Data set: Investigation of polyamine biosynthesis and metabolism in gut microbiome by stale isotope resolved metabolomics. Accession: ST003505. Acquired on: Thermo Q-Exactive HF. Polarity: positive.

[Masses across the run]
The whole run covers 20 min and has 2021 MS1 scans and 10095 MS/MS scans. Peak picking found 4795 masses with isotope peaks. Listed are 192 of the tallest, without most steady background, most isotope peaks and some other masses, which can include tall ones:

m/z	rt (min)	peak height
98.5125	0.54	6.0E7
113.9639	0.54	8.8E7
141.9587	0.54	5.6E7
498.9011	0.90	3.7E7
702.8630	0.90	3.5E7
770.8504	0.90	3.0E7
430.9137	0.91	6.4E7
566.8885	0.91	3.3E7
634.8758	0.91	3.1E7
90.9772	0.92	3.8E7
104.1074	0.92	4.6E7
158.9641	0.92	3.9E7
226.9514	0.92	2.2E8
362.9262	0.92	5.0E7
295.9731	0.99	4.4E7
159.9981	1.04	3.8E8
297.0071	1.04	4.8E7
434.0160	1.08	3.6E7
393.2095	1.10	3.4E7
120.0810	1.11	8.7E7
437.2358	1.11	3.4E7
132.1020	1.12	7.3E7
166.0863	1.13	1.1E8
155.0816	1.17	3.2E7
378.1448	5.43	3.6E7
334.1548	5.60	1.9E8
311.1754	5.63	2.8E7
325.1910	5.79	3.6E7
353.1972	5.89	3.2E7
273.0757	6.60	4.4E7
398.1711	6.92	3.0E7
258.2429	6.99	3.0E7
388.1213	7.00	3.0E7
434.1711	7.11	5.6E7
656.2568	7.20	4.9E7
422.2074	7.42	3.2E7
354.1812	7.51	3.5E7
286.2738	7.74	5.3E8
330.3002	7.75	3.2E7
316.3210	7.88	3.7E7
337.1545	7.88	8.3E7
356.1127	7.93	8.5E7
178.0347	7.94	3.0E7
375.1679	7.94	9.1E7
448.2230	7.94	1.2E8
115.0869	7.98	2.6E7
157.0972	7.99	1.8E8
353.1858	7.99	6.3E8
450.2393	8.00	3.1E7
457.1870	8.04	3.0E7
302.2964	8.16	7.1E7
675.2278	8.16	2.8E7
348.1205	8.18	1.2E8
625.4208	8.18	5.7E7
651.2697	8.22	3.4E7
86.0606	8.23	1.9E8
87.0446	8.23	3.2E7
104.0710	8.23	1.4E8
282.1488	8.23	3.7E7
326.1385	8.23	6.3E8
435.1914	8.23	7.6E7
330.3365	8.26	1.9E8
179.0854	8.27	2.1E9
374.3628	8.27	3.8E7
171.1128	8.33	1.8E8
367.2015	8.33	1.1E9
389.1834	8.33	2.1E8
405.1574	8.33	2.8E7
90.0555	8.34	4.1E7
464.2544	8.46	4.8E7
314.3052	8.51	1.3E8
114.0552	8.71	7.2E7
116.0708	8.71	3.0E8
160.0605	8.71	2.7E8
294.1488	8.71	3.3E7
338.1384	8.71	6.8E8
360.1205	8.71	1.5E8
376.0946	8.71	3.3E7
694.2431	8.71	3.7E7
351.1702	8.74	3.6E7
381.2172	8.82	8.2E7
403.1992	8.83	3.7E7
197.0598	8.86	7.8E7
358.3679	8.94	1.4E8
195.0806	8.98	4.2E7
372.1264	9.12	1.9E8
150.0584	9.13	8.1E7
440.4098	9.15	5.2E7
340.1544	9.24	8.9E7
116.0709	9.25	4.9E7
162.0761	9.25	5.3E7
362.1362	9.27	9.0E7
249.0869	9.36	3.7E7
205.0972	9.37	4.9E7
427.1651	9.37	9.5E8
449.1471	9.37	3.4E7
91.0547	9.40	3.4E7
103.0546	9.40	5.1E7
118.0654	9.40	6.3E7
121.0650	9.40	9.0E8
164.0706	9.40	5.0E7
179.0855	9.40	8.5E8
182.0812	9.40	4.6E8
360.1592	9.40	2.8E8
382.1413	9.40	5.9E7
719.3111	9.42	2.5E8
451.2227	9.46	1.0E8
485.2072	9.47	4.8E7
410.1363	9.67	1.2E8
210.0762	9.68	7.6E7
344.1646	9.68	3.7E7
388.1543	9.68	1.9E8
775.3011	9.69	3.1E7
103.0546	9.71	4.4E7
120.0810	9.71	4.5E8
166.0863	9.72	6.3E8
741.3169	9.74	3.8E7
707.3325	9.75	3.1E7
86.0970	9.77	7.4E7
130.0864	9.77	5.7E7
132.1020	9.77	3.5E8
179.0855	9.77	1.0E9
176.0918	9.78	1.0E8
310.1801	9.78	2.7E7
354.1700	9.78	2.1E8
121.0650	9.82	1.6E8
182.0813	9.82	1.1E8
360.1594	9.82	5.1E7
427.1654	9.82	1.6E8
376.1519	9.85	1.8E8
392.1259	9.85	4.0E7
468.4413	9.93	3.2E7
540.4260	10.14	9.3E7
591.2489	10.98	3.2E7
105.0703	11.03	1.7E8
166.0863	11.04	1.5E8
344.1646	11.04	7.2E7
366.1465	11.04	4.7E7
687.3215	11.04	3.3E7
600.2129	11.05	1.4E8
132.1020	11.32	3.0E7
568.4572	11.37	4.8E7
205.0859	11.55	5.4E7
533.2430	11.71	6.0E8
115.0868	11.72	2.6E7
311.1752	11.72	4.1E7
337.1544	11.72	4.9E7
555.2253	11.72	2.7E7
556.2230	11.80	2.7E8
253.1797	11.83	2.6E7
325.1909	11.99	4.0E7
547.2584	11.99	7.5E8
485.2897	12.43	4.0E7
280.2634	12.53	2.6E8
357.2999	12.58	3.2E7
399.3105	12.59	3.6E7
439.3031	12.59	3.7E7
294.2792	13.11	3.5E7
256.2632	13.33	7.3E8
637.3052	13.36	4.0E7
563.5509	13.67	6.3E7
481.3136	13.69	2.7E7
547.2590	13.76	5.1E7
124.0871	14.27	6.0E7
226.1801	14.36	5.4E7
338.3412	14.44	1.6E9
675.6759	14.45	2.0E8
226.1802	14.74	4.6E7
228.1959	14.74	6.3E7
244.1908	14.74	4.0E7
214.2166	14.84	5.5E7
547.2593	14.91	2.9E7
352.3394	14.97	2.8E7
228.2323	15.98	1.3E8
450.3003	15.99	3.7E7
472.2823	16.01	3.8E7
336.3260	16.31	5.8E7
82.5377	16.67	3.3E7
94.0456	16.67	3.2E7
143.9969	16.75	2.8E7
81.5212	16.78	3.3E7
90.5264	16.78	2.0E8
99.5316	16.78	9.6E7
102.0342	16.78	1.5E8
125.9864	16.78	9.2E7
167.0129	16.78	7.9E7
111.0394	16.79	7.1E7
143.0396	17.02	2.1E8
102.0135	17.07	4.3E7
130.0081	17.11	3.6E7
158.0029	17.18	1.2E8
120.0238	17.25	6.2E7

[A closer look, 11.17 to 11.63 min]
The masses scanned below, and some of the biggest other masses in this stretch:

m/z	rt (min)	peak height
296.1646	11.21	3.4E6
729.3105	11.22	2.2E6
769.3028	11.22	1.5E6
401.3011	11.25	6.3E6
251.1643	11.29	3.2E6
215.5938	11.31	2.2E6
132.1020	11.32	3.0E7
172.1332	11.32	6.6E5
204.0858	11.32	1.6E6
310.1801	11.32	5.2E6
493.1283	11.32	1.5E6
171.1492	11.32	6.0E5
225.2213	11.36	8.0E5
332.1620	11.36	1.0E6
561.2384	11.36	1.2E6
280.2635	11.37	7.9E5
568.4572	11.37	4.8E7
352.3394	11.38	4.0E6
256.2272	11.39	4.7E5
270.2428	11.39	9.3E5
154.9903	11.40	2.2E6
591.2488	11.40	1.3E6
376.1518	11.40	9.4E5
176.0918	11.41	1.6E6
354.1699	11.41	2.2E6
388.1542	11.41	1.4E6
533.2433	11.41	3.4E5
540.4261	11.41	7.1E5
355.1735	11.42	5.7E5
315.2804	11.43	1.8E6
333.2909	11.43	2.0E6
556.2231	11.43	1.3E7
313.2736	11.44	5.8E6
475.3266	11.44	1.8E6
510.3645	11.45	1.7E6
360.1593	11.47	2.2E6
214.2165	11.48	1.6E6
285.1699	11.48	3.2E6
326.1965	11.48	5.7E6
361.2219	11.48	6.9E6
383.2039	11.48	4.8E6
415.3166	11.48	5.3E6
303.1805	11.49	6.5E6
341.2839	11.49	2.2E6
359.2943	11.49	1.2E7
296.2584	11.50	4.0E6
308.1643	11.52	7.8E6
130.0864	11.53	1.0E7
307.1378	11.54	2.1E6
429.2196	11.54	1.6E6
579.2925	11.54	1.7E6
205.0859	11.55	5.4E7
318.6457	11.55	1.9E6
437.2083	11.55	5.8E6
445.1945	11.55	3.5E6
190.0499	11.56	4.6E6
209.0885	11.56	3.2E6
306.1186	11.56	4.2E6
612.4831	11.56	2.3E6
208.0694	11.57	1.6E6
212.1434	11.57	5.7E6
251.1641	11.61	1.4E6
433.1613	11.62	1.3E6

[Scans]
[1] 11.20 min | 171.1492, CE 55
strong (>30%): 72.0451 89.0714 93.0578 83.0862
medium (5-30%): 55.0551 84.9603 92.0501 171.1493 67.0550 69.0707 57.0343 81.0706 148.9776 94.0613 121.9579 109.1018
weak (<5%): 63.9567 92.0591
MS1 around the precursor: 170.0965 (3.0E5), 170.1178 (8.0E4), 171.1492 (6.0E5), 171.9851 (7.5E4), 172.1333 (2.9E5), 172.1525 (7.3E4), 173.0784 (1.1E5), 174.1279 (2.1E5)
Ion C9H19N2O+, likely [M+H]+ of C9H18N2O; structure open. Estimated probability 0.86.
Candidates for C9H18N2O [M+H]+, with the chance of each:
- 0.17 3-Cyclohexyl-1,1-dimethylurea, CN(C)C(=O)NC1CCCCC1
- 0.83 not listed
Fragment ions:
- 171.1493 C9H19N2O+ precursor
- 109.1018 C8H13+ (loss of CH6N2O)
- 93.0578 C6H7N+•
- 92.0501 C6H6N+
- 89.0714 C3H9N2O+ (loss of C6H10)
- 83.0862 C6H11+ (loss of C3H8N2O)
- 81.0706 C6H9+ (loss of C3H10N2O)
- 72.0451 C3H6NO+ (loss of C6H13N)
- 69.0707 C5H9+
- 67.0550 C5H7+
- 57.0343 C3H5O+
- 55.0551 C4H7+

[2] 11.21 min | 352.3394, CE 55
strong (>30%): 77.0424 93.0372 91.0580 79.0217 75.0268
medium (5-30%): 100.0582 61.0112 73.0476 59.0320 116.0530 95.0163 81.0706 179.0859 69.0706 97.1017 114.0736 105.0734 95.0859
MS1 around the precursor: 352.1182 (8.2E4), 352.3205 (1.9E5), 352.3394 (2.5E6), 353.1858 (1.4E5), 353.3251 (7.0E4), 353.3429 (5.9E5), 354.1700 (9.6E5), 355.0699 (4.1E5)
Fragments with one fitting formula: 97.1017 C7H13+, 95.0859 C7H11+, 81.0706 C6H9+, 69.0706 C5H9+. No confident formula. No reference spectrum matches.

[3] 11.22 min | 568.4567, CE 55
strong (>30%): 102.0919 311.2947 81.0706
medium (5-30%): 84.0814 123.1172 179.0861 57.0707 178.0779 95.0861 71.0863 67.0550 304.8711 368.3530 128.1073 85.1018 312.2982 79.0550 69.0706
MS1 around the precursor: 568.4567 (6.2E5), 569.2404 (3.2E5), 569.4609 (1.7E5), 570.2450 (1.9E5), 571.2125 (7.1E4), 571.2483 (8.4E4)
Ion C33H62NO6+, likely [M+H]+ of C33H61NO6; structure open. Estimated probability 0.75.
Candidates for C33H61NO6 [M+H]+, with the chance of each:
- 0.13 CCCCCCCCCCCCCCCCCC(=O)OCCN1C(C)(C)CC(OC(=O)CCC(=O)O)CC1(C)C (in silico)
- 0.87 not listed
Fragment ions:
- 368.3530 C23H46NO2+
- 179.0861 C14H11+
- 178.0779 C14H10+•
- 128.1073 C7H14NO+
- 123.1172 C9H15+
- 102.0919 C5H12NO+
- 95.0861 C7H11+
- 85.1018 C6H13+
- 84.0814 C5H10N+
- 81.0706 C6H9+
- 79.0550 C6H7+
- 71.0863 C5H11+
- 69.0706 C5H9+
- 67.0550 C5H7+
- 57.0707 C4H9+

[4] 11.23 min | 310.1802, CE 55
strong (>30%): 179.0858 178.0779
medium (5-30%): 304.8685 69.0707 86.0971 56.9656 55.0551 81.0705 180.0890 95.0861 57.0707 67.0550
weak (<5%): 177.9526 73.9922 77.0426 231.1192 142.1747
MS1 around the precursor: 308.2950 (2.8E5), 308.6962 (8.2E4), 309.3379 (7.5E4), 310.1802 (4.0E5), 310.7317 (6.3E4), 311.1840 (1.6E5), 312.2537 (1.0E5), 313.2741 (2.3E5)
Ion formula C20H24NO2+; adduct and structure open. Estimated probability 1.00.
Fragment ions:
- 179.0858 C14H11+
- 178.0779 C14H10+•
- 95.0861 C7H11+
- 86.0971 C5H12N+
- 81.0705 C6H9+
- 69.0707 C5H9+
- 67.0550 C5H7+
- 57.0707 C4H9+
- 55.0551 C4H7+

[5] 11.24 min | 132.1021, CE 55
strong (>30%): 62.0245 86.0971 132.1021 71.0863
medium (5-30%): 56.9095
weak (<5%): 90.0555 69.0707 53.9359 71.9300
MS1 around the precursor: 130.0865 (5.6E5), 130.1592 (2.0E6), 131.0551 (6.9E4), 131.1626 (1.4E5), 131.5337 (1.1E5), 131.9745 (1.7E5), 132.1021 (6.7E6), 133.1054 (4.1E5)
Ion C6H14NO2+, likely [M+H]+ of C6H13NO2; structure open. Estimated probability 0.99.
Candidates for C6H13NO2 [M+H]+, with the chance of each:
- 0.07 2-methylbutylcarbamic acid, CCC(C)CNC(=O)O
- 0.04 N-hydroxy-N-(3-methylbutyl)formamide, CC(C)CCN(O)C=O
- 0.03 (3-methylbutylamino) formate, CC(C)CCNOC=O
- 0.86 not listed
Fragment ions:
- 132.1021 C6H14NO2+ precursor
- 90.0555 C3H8NO2+ (loss of C3H6)
- 86.0971 C5H12N+ (loss of CH2O2)
- 71.0863 C5H11+ (loss of CH3NO2)
- 69.0707 C5H9+ (loss of CH5NO2)
- 62.0245 CH4NO2+ (loss of C5H10)

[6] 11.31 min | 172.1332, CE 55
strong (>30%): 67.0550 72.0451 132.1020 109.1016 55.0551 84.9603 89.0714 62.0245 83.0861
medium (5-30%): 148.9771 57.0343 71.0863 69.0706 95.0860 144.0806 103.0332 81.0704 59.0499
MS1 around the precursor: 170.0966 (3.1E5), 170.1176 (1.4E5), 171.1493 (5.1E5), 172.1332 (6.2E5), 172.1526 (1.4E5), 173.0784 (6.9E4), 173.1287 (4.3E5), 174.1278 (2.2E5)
Ion C9H18NO2+, likely [M+H]+ of C9H17NO2; structure open. Estimated probability 0.84.
Fragment ions:
- 132.1020 C6H14NO2+ (loss of C3H4)
- 109.1016 C8H13+ (loss of CH5NO2)
- 95.0860 C7H11+ (loss of C2H7NO2)
- 83.0861 C6H11+ (loss of C3H7NO2)
- 81.0704 C6H9+ (loss of C3H9NO2)
- 72.0451 C3H6NO+
- 71.0863 C5H11+
- 69.0706 C5H9+
- 67.0550 C5H7+
- 62.0245 CH4NO2+
- 59.0499 C3H7O+
- 57.0343 C3H5O+
- 55.0551 C4H7+

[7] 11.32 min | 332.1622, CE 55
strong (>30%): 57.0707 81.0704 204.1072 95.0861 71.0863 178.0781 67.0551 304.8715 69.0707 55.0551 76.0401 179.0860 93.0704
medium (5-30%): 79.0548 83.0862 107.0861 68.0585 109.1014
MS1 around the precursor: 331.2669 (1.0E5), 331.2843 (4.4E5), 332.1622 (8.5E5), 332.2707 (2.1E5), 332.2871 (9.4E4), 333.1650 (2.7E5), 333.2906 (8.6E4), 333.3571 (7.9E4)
Ion formula C20H23NNaO2+; adduct and structure open. This ion alone may not settle the call. Estimated probability 0.94.
Fragment ions:
- 179.0860 C14H11+
- 178.0781 C14H10+•
- 109.1014 C8H13+
- 107.0861 C8H11+
- 95.0861 C7H11+
- 93.0704 C7H9+
- 83.0862 C6H11+
- 81.0704 C6H9+
- 79.0548 C6H7+
- 76.0401 C2H6NO2+
- 71.0863 C5H11+
- 69.0707 C5H9+
- 67.0551 C5H7+
- 57.0707 C4H9+
- 55.0551 C4H7+

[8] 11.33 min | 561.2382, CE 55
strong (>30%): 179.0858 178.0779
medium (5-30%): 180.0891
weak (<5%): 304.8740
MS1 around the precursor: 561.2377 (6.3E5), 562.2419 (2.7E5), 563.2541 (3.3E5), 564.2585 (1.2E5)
C25H31F2N8O5+ fits the precursor's mass; [M+H]+ of C25H30F2N8O5. Structure not assigned.
Fragment ions:
- 178.0779 C9H9FN3+

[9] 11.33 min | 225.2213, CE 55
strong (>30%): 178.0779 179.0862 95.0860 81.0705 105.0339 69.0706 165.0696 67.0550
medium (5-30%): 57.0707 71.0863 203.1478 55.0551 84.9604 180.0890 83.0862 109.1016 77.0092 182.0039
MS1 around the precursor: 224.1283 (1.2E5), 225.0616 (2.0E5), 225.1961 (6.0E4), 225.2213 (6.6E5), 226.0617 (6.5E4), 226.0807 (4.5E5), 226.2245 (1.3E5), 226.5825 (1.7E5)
Tentative composition C15H29O+.

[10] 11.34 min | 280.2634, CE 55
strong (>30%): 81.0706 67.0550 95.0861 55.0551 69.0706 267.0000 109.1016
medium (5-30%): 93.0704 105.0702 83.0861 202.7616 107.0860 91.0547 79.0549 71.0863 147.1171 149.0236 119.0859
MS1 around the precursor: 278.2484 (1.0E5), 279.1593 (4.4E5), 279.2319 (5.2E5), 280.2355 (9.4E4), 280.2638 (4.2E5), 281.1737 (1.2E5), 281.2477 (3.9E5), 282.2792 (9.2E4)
Tentative composition C18H34NO+. Estimated probability 0.74.
Fragment ions:
- 147.1171 C11H15+
- 119.0859 C9H11+
- 109.1016 C8H13+
- 107.0860 C8H11+
- 105.0702 C8H9+
- 95.0861 C7H11+
- 93.0704 C7H9+
- 91.0547 C7H7+
- 83.0861 C6H11+
- 81.0706 C6H9+
- 79.0549 C6H7+
- 71.0863 C5H11+
- 69.0706 C5H9+
- 67.0550 C5H7+
- 55.0551 C4H7+

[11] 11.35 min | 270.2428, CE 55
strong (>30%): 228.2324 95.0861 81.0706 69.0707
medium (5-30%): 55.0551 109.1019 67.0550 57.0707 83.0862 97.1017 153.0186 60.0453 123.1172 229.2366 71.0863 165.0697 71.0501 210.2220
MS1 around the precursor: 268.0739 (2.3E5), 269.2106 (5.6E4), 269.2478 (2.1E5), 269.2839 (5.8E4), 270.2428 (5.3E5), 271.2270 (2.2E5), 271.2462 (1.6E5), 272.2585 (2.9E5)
Ion formula C16H32NO2+; adduct and structure open. This ion alone may not settle the call. Estimated probability 0.96.
Fragment ions:
- 228.2324 C14H30NO+ (loss of C2H2O)
- 210.2220 C14H28N+ (loss of C2H4O2)
- 123.1172 C9H15+
- 109.1019 C8H13+
- 97.1017 C7H13+
- 95.0861 C7H11+
- 83.0862 C6H11+
- 81.0706 C6H9+
- 71.0863 C5H11+
- 71.0501 C4H7O+
- 69.0707 C5H9+
- 67.0550 C5H7+
- 57.0707 C4H9+
- 55.0551 C4H7+

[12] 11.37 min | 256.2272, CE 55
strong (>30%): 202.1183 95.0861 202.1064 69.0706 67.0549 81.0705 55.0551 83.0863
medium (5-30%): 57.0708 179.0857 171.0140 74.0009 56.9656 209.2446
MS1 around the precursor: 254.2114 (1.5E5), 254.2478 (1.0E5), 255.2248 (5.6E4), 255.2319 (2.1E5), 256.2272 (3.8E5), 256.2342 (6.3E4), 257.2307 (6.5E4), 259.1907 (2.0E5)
Ion formula C15H30NO2+; adduct and structure open. Estimated probability 0.96.
Fragment ions:
- 95.0861 C7H11+
- 83.0863 C6H11+
- 81.0705 C6H9+
- 69.0706 C5H9+
- 67.0549 C5H7+
- 57.0708 C4H9+
- 55.0551 C4H7+

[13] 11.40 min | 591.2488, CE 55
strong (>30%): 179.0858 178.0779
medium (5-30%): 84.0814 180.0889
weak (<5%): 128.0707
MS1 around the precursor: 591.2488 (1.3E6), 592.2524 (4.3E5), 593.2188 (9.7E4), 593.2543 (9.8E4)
Tentative composition C36H35N2O6+. Estimated probability 0.87.
Fragment ions:
- 179.0858 C14H11+
- 178.0779 C14H10+•
- 84.0814 C5H10N+

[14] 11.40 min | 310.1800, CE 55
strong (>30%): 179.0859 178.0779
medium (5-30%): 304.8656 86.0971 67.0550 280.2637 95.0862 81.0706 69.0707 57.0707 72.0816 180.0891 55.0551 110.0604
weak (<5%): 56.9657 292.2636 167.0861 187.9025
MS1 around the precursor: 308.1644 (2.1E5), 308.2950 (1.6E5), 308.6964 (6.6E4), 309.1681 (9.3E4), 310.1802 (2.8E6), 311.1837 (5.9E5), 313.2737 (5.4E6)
Ion formula C20H24NO2+; adduct and structure open. Estimated probability 1.00.
Fragment ions:
- 179.0859 C14H11+
- 178.0779 C14H10+•
- 167.0861 C13H11+
- 110.0604 C6H8NO+
- 95.0862 C7H11+
- 86.0971 C5H12N+
- 81.0706 C6H9+
- 72.0816 C4H10N+
- 69.0707 C5H9+
- 67.0550 C5H7+
- 57.0707 C4H9+
- 55.0551 C4H7+

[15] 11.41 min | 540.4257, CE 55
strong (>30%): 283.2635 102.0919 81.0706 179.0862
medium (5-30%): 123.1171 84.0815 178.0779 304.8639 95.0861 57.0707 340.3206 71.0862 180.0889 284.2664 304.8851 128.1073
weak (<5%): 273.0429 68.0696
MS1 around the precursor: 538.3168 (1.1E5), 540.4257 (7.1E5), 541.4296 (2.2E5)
Ion C31H58NO6+, likely [M+H]+ of C31H57NO6; structure open. Estimated probability 0.79.
Candidates for C31H57NO6 [M+H]+, with the chance of each:
- 0.18 CCCCCCCCCCCCCCCC(=O)OCCN1C(C)(C)CC(OC(=O)CCC(=O)O)CC1(C)C (in silico)
- 0.82 not listed
Fragment ions:
- 283.2635 C18H35O2+
- 179.0862 C14H11+
- 178.0779 C14H10+•
- 128.1073 C7H14NO+
- 123.1171 C9H15+
- 102.0919 C5H12NO+
- 95.0861 C7H11+
- 84.0815 C5H10N+
- 81.0706 C6H9+
- 71.0862 C5H11+
- 57.0707 C4H9+

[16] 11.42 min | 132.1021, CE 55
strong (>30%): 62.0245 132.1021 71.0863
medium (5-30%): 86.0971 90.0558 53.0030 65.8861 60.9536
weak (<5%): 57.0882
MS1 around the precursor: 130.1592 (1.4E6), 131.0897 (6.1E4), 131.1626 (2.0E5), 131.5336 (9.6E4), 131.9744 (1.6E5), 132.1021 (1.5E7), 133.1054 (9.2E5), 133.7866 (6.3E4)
Ion C6H14NO2+, likely [M+H]+ of C6H13NO2; structure open. Estimated probability 0.99.
Fragment ions:
- 132.1021 C6H14NO2+ precursor
- 90.0558 C3H8NO2+ (loss of C3H6)
- 86.0971 C5H12N+ (loss of CH2O2)
- 71.0863 C5H11+ (loss of CH3NO2)
- 62.0245 CH4NO2+ (loss of C5H10)
- 53.0030 C3HO+

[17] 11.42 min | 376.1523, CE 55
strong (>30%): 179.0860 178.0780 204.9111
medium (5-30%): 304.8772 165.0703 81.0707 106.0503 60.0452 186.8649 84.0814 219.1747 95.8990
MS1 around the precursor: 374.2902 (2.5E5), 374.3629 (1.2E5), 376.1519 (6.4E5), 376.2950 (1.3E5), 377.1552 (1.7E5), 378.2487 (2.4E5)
Tentative composition C21H23NNaO4+. This ion alone may not settle the call. Estimated probability 0.86.
Fragment ions:
- 179.0860 C14H11+
- 178.0780 C14H10+•
- 165.0703 C13H9+
- 106.0503 C3H8NO3+
- 84.0814 C5H10N+
- 81.0707 C6H9+
- 60.0452 C2H6NO+

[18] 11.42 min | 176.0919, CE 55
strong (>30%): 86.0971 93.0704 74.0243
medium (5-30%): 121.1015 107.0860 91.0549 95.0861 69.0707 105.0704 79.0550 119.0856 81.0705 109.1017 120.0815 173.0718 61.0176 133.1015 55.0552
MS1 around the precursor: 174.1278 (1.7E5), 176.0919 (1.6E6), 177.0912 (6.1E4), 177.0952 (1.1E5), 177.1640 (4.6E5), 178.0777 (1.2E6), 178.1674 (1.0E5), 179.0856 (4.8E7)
Ion C7H14NO4+, likely [M+H]+ of C7H13NO4; structure open.

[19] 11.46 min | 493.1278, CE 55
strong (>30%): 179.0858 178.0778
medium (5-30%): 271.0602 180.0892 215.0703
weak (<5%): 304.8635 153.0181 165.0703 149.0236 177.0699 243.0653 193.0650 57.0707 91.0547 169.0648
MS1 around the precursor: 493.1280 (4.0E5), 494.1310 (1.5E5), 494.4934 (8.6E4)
Candidate ion formulas, none certain: C22H25N2O9S+ 0.38. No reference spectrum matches.

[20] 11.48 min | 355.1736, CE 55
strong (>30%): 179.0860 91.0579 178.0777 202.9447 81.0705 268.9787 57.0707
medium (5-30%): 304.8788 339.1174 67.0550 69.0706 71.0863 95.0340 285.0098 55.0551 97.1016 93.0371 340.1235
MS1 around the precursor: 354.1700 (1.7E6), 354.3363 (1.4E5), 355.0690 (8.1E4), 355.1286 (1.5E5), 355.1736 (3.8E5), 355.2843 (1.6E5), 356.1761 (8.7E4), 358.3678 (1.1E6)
Fragments with one fitting formula: 97.1016 C7H13+, 81.0705 C6H9+, 71.0863 C5H11+, 69.0706 C5H9+. No confident formula. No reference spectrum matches. The spectrum may be mixed.

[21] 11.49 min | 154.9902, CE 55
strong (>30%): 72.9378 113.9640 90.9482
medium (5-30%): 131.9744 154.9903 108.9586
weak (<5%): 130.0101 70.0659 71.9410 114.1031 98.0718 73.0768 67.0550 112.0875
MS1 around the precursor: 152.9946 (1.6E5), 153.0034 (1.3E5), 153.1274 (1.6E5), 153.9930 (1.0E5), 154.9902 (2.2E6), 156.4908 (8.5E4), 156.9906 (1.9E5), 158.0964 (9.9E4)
Likely inorganic or metal-containing ion. Estimated probability 0.80.

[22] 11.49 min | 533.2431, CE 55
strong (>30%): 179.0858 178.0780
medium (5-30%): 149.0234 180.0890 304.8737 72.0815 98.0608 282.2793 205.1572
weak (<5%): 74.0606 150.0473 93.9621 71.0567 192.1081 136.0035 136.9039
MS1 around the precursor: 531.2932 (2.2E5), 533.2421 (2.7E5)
Ion C34H33N2O4+, likely [M+H]+ of C34H32N2O4; structure open. Estimated probability 0.90.
Candidates for C34H32N2O4 [M+H]+, with the chance of each:
- 0.23 O=C(NCCCCNC(=O)OCC1c2ccccc2-c2ccccc21)OCC1c2ccccc2-c2ccccc21 (in silico)
- 0.77 not listed
Fragment ions:
- 179.0858 C14H11+
- 178.0780 C14H10+•
- 149.0234 C8H5O3+
- 98.0608 C5H8NO+
- 74.0606 C3H8NO+
- 72.0815 C4H10N+

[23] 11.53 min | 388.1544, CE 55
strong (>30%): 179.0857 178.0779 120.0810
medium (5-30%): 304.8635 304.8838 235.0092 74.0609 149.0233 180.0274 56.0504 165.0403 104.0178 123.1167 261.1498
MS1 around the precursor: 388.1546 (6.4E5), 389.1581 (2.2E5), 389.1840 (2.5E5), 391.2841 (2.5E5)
Tentative composition C24H22NO4+. Estimated probability 0.61.
Fragment ions:
- 179.0857 C14H11+
- 178.0779 C14H10+•
- 149.0233 C8H5O3+
- 120.0810 C8H10N+
- 74.0609 C3H8NO+
- 56.0504 C3H6N+

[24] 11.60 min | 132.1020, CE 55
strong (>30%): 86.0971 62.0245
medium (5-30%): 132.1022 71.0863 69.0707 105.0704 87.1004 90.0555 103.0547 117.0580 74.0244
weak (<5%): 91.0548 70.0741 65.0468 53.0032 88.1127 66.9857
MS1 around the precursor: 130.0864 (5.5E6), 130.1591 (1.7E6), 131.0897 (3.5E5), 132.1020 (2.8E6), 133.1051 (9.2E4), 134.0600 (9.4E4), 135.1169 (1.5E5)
Ion C6H14NO2+, likely [M+H]+ of C6H13NO2; structure open. Estimated probability 0.90. Class: Carboxylic acids and derivatives.
Fragment ions:
- 132.1022 C6H14NO2+ precursor
- 90.0555 C3H8NO2+ (loss of C3H6)
- 86.0971 C5H12N+ (loss of CH2O2)
- 74.0244 C2H4NO2+ (loss of C4H10)
- 71.0863 C5H11+ (loss of CH3NO2)
- 69.0707 C5H9+ (loss of CH5NO2)
- 62.0245 CH4NO2+ (loss of C5H10)

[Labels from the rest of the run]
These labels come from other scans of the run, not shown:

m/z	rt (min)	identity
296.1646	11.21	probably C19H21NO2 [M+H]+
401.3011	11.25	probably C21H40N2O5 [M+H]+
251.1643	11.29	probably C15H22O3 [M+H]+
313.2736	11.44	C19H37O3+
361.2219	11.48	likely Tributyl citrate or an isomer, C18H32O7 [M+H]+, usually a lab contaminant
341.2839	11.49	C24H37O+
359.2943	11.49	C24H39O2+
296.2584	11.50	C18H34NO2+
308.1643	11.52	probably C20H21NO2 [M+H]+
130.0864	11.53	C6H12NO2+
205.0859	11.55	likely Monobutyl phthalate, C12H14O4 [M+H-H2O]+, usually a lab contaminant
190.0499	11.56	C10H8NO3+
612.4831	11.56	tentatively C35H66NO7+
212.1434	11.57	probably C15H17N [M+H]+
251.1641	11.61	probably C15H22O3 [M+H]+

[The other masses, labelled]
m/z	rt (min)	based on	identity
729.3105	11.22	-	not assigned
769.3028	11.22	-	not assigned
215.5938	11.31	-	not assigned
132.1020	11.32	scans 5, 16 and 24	probably C6H13NO2 [M+H]+
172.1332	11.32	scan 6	probably C9H17NO2 [M+H]+
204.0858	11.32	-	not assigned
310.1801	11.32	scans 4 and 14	C20H24NO2+
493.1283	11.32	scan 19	not assigned
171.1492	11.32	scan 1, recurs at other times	probably C9H18N2O [M+H]+ (perhaps background, or a peak's tail)
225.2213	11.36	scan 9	tentatively C15H29O+
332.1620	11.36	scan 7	probably C20H23NNaO2+
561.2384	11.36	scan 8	probably C25H30F2N8O5 [M+H]+
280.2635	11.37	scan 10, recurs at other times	tentatively C18H34NO+ (perhaps background, or a peak's tail)
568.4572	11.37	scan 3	probably C33H61NO6 [M+H]+
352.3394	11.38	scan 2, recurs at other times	not assigned (perhaps background, or a peak's tail)
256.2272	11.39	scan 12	C15H30NO2+
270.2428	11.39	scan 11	probably C16H32NO2+
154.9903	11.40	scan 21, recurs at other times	probably an inorganic or metal-containing ion (perhaps background, or a peak's tail)
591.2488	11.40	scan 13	tentatively C36H35N2O6+
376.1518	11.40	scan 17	tentatively C21H23NNaO4+
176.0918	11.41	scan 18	probably C7H13NO4 [M+H]+
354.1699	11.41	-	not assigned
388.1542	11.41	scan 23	tentatively C24H22NO4+
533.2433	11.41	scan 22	probably C34H32N2O4 [M+H]+
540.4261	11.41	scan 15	probably C31H57NO6 [M+H]+
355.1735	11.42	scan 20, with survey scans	probably an isotope peak of 354.1699
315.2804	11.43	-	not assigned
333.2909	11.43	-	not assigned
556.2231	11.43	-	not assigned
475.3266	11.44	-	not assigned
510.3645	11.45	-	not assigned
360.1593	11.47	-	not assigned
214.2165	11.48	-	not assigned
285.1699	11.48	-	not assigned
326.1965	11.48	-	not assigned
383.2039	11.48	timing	probably [M+Na]+ of the molecule that gives 361.2219 (likely Tributyl citrate or an isomer), usually a lab contaminant
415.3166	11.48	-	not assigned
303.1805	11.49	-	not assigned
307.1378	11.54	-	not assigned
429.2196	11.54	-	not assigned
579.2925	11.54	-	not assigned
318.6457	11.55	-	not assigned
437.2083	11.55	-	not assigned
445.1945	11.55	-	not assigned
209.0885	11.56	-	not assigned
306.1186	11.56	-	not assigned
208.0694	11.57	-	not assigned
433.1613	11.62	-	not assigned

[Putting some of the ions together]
- At 11.48 min, 2 masses probably come from one molecule, likely Tributyl citrate or an isomer (C18H32O7), usually a lab contaminant: 361.2219 [M+H]+ and 383.2039 [M+Na]+.